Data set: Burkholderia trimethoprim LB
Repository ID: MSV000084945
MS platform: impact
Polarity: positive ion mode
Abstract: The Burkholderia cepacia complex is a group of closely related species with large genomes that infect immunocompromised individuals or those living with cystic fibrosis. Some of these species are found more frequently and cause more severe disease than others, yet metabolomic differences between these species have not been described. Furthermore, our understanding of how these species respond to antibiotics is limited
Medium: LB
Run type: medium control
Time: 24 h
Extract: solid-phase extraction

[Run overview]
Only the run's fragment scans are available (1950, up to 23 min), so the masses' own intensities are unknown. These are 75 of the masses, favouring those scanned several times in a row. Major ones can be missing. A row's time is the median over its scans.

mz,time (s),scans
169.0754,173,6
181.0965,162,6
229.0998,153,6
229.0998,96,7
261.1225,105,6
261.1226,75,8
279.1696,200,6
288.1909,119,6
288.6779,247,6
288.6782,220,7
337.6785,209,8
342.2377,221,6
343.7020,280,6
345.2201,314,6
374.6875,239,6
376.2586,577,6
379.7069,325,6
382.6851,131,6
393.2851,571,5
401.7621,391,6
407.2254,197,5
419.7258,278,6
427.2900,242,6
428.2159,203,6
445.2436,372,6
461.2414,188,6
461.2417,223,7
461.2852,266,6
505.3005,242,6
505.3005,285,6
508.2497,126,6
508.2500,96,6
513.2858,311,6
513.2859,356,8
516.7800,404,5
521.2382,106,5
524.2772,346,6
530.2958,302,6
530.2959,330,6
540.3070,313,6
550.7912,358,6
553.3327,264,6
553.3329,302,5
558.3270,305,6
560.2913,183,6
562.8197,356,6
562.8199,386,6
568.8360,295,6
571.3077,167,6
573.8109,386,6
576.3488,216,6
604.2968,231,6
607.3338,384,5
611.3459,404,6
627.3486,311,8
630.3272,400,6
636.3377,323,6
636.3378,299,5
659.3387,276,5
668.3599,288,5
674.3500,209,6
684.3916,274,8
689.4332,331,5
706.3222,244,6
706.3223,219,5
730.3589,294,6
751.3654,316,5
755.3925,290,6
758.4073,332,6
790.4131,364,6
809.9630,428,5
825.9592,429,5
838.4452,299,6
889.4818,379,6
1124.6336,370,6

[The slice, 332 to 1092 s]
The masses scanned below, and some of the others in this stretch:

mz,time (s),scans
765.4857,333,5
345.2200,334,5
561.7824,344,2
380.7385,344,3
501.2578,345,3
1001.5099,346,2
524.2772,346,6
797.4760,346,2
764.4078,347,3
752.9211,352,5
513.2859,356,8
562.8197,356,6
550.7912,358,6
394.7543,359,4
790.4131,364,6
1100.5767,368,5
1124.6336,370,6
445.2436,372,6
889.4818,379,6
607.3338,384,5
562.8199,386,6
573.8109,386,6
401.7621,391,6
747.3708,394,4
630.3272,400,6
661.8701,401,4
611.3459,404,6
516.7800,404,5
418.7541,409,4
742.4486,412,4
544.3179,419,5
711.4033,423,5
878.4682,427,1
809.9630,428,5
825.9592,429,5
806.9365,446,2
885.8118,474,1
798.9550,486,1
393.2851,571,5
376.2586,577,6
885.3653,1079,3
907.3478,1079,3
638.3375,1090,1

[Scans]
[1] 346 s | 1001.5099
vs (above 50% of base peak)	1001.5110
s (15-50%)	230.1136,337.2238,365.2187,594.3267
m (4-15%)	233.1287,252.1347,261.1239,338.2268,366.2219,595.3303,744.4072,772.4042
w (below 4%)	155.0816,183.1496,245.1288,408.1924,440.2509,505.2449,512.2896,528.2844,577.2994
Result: [M+H]+ of C50H68N10O12; a weak lead is CCC(C)C(NC(=O)C1CCCN1C(=O)CNC(=O)C1CCCN1C(=O)C(Cc1ccccc1)NC(=O)C1CCCN1C(=O)C(N)Cc1ccc(O)cc1)C(=O)N1CCCC1C(=O)NC(CC(N)=O)C(=O)O or something close to it. Estimated probability 0.51.
Structure candidates for C50H68N10O12 [M+H]+, most likely first: 0.38 CCC(C)C(NC(=O)C1CCCN1C(=O)CNC(=O)C1CCCN1C(=O)C(Cc1ccccc1)NC(=O)C1CCCN1C(=O)C(N)Cc1ccc(O)cc1)C(=O)N1CCCC1C(=O)NC(CC(N)=O)C(=O)O | 0.62 something else
Assigned peaks: 155.0816 = C7H11N2O2+ | 233.1287 = C13H17N2O2+ | 245.1288 = C14H17N2O2+ | 261.1239 = C14H17N2O3+ | 1001.5110 = C50H69N10O12+ (precursor)

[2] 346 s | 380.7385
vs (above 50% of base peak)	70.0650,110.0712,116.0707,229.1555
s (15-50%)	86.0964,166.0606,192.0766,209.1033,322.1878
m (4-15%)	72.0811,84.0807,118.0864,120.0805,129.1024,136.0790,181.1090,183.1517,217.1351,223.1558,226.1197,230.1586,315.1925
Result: By mass alone: 129.1024 C6H13N2O+, 118.0864 C5H12NO2+, 116.0707 C5H10NO2+, 110.0712 C5H8N3+, 86.0964 C5H12N+, 84.0807 C5H10N+, 72.0811 C4H10N+, 70.0650 C4H8N+. Formula: undetermined. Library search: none.

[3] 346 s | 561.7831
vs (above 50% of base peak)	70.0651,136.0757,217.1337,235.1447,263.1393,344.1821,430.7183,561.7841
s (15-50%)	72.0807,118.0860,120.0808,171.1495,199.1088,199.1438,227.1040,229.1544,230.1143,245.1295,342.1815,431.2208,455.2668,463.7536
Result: By mass alone: 171.1495 C9H19N2O+, 136.0757 C8H10NO+, 118.0860 C5H12NO2+, 72.0807 C4H10N+, 70.0651 C4H8N+. Formula: undetermined. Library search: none.

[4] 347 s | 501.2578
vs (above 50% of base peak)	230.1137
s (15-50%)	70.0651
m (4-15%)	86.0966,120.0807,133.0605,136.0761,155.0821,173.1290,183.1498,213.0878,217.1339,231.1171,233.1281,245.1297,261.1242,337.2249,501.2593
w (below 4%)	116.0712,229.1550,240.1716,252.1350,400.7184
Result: By mass alone: 136.0761 C8H10NO+, 86.0966 C5H12N+, 70.0651 C4H8N+. Formula: undetermined. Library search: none.

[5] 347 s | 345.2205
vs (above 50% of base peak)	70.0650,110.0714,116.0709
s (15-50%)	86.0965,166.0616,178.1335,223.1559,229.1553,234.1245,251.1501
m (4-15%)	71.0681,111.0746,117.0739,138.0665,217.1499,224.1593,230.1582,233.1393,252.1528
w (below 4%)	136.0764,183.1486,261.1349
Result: By mass alone: 116.0709 C5H10NO2+, 86.0965 C5H12N+, 70.0650 C4H8N+. Formula: undetermined. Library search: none.

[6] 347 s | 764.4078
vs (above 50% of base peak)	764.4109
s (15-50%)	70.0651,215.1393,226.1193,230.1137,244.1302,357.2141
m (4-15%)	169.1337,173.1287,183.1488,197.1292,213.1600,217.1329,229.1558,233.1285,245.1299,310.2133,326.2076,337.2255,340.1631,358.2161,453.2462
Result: By mass alone: 169.1337 C9H17N2O+, 70.0651 C4H8N+. Formula: undetermined. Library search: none.

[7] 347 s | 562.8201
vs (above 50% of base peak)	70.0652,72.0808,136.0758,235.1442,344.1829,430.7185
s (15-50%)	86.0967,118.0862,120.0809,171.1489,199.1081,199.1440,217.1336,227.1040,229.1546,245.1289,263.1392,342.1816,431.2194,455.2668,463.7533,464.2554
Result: By mass alone: 171.1489 C9H19N2O+, 136.0758 C8H10NO+, 118.0862 C5H12NO2+, 86.0967 C5H12N+, 72.0808 C4H10N+, 70.0652 C4H8N+. Formula: undetermined. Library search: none.

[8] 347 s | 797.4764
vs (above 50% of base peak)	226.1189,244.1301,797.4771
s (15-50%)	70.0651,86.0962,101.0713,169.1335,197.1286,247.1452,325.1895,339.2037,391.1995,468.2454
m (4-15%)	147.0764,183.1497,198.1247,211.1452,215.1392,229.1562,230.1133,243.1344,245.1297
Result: Ion formula probably C37H65N8O11+. A better scan would help confirm this. Estimated probability 0.74.
Assigned peaks: 70.0651 = C4H8N+ | 86.0962 = C5H12N+ | 101.0713 = C4H9N2O+ | 147.0764 = C5H11N2O3+ | 169.1335 = C9H17N2O+ | 197.1286 = C10H17N2O2+ | 215.1392 = C10H19N2O3+ | 226.1189 = C10H16N3O3+ | 230.1133 = C9H16N3O4+ | 244.1301 = C11H14N7+ | 325.1895 = C20H25N2O2+ | 339.2037 = C17H23N8+ | 468.2454 = C21H34N5O7+ | 797.4771 = C37H65N8O11+ (precursor)

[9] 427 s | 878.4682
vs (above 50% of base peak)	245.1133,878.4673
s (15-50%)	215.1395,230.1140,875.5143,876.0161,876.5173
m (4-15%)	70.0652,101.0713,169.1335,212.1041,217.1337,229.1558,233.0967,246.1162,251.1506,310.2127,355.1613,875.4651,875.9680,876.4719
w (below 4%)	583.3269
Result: By mass alone: 169.1335 C9H17N2O+, 70.0652 C4H8N+. Formula: undetermined. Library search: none.

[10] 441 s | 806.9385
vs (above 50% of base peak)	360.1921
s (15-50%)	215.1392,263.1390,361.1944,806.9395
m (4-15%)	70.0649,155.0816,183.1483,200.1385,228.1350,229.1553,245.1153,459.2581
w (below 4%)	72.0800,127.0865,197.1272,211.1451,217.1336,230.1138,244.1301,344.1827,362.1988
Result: By mass alone: 155.0816 C7H11N2O2+, 70.0649 C4H8N+. Formula: undetermined. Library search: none.

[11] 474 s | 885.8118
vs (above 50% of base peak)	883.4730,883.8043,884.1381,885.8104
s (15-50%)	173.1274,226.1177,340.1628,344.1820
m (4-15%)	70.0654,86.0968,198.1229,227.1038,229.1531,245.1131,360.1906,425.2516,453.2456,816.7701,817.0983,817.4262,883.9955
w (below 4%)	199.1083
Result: By mass alone: 86.0968 C5H12N+, 70.0654 C4H8N+. Formula: undetermined. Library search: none.

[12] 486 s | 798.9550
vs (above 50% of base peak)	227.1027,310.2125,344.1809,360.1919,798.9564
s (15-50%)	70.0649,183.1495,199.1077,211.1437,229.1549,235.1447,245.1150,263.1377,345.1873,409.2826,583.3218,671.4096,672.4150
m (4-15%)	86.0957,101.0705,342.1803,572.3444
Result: By mass alone: 101.0705 C4H9N2O+, 86.0957 C5H12N+, 70.0649 C4H8N+. Formula: undetermined. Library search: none.

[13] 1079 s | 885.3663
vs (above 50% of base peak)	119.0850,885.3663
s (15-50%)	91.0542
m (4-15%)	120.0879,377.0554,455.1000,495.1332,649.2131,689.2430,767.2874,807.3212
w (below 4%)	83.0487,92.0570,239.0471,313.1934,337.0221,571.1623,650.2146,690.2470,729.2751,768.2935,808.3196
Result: Tentatively CC(C)(c1ccccc1)c1ccc(OP2(=O)OCC3(CO2)COP(=O)(Oc2ccc(C(C)(C)c4ccccc4)cc2C(C)(C)c2ccccc2)OC3)c(C(C)(C)c2ccccc2)c1 (C53H58O8P2, [M+H]+). A better scan would help confirm this. Estimated probability 0.52.
Structure candidates for C53H58O8P2 [M+H]+, most likely first: 0.52 CC(C)(c1ccccc1)c1ccc(OP2(=O)OCC3(CO2)COP(=O)(Oc2ccc(C(C)(C)c4ccccc4)cc2C(C)(C)c2ccccc2)OC3)c(C(C)(C)c2ccccc2)c1 | 0.48 something else
Assigned peaks: 91.0542 = C7H7+ | 119.0850 = C9H11+ | 455.1000 = C20H25O8P2+ | 649.2131 = C42H34O5P+ | 807.3212 = C47H53O8P2+ (loss of C6H6) | 885.3663 = C53H59O8P2+ (precursor)

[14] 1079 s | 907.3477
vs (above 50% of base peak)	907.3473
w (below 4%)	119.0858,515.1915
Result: Comes out with scan 13, and the two masses fit one molecule, C53H58O8P2, as [M+H]+ there and [M+Na]+ here. Tentatively CC(C)(c1ccccc1)c1ccc(OP2(=O)OCC3(CO2)COP(=O)(Oc2ccc(C(C)(C)c4ccccc4)cc2C(C)(C)c2ccccc2)OC3)c(C(C)(C)c2ccccc2)c1 (C53H58O8P2, [M+Na]+). Another ion of the same compound would help confirm this. Estimated probability 0.52.
Assigned peaks: 119.0858 = C9H11+ | 907.3473 = C53H58NaO8P2+ (precursor)

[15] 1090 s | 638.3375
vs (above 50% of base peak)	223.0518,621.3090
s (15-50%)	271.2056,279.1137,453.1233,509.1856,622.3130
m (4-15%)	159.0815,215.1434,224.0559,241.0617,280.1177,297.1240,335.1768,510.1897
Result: Ion formula probably C33H54NO7P2+. Estimated probability 0.67.
Structure candidates for C33H50O7P2 [M+NH4]+, most likely first: 0.45 CC(C)(C)c1ccc(OP2OCC3(CO2)COP(=O)(Oc2ccc(C(C)(C)C)cc2C(C)(C)C)OC3)c(C(C)(C)C)c1 | 0.55 something else
Assigned peaks: 215.1434 = C15H19O+ | 223.0518 = C11H12O3P+ | 241.0617 = C11H14O4P+ | 271.2056 = C19H27O+ | 279.1137 = C15H20O3P+ | 297.1240 = C15H22O4P+ | 335.1768 = C19H28O3P+ | 453.1233 = C21H27O7P2+ (loss of C12H27N) | 509.1856 = C25H35O7P2+ (loss of C8H19N) | 621.3090 = C33H51O7P2+ (loss of NH3)

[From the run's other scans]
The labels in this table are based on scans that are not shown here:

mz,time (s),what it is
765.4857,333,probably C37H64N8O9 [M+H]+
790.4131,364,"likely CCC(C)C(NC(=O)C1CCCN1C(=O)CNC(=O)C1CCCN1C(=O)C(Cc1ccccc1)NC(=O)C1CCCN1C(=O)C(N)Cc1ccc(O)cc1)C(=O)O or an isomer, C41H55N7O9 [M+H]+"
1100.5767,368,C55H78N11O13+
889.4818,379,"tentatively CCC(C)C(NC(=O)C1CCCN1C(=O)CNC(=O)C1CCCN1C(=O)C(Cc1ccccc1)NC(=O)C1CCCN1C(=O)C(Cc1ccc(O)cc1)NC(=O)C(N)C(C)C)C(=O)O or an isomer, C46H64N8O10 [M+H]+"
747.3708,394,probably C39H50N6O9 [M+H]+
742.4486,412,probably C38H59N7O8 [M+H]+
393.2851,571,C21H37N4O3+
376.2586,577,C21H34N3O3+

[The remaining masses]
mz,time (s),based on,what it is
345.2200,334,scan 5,not assigned
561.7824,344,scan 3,not assigned
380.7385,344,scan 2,not assigned
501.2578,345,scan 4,not assigned
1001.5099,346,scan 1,"tentatively CCC(C)C(NC(=O)C1CCCN1C(=O)CNC(=O)C1CCCN1C(=O)C(Cc1ccccc1)NC(=O)C1CCCN1C(=O)C(N)Cc1ccc(O)cc1)C(=O)N1CCCC1C(=O)NC(CC(N)=O)C(=O)O or an isomer, C50H68N10O12 [M+H]+"
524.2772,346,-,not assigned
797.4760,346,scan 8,tentatively C37H65N8O11+
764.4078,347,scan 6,not assigned
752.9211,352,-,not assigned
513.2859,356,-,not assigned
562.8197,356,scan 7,not assigned
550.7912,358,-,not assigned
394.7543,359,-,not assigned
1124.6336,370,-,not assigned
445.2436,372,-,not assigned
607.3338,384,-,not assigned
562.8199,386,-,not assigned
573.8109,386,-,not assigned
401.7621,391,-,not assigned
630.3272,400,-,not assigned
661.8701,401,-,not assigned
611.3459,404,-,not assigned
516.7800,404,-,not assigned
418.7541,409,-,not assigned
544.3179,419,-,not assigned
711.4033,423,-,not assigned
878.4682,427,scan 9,not assigned
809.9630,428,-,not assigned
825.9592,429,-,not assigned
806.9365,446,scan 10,not assigned
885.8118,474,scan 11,not assigned
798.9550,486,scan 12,not assigned
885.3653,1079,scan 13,"tentatively CC(C)(c1ccccc1)c1ccc(OP2(=O)OCC3(CO2)COP(=O)(Oc2ccc(C(C)(C)c4ccccc4)cc2C(C)(C)c2ccccc2)OC3)c(C(C)(C)c2ccccc2)c1, C53H58O8P2 [M+H]+, usually a lab contaminant"
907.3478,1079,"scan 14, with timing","probably [M+Na]+ of the molecule that gives 885.3653 (C53H58O8P2), usually a lab contaminant"
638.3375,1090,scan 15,tentatively C33H54NO7P2+

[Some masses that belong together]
- At 1079 s, 2 masses probably come from one molecule, tentatively CC(C)(c1ccccc1)c1ccc(OP2(=O)OCC3(CO2)COP(=O)(Oc2ccc(C(C)(C)c4ccccc4)cc2C(C)(C)c2ccccc2)OC3)c(C(C)(C)c2ccccc2)c1 (C53H58O8P2), usually a lab contaminant: 885.3653 [M+H]+ and 907.3478 [M+Na]+.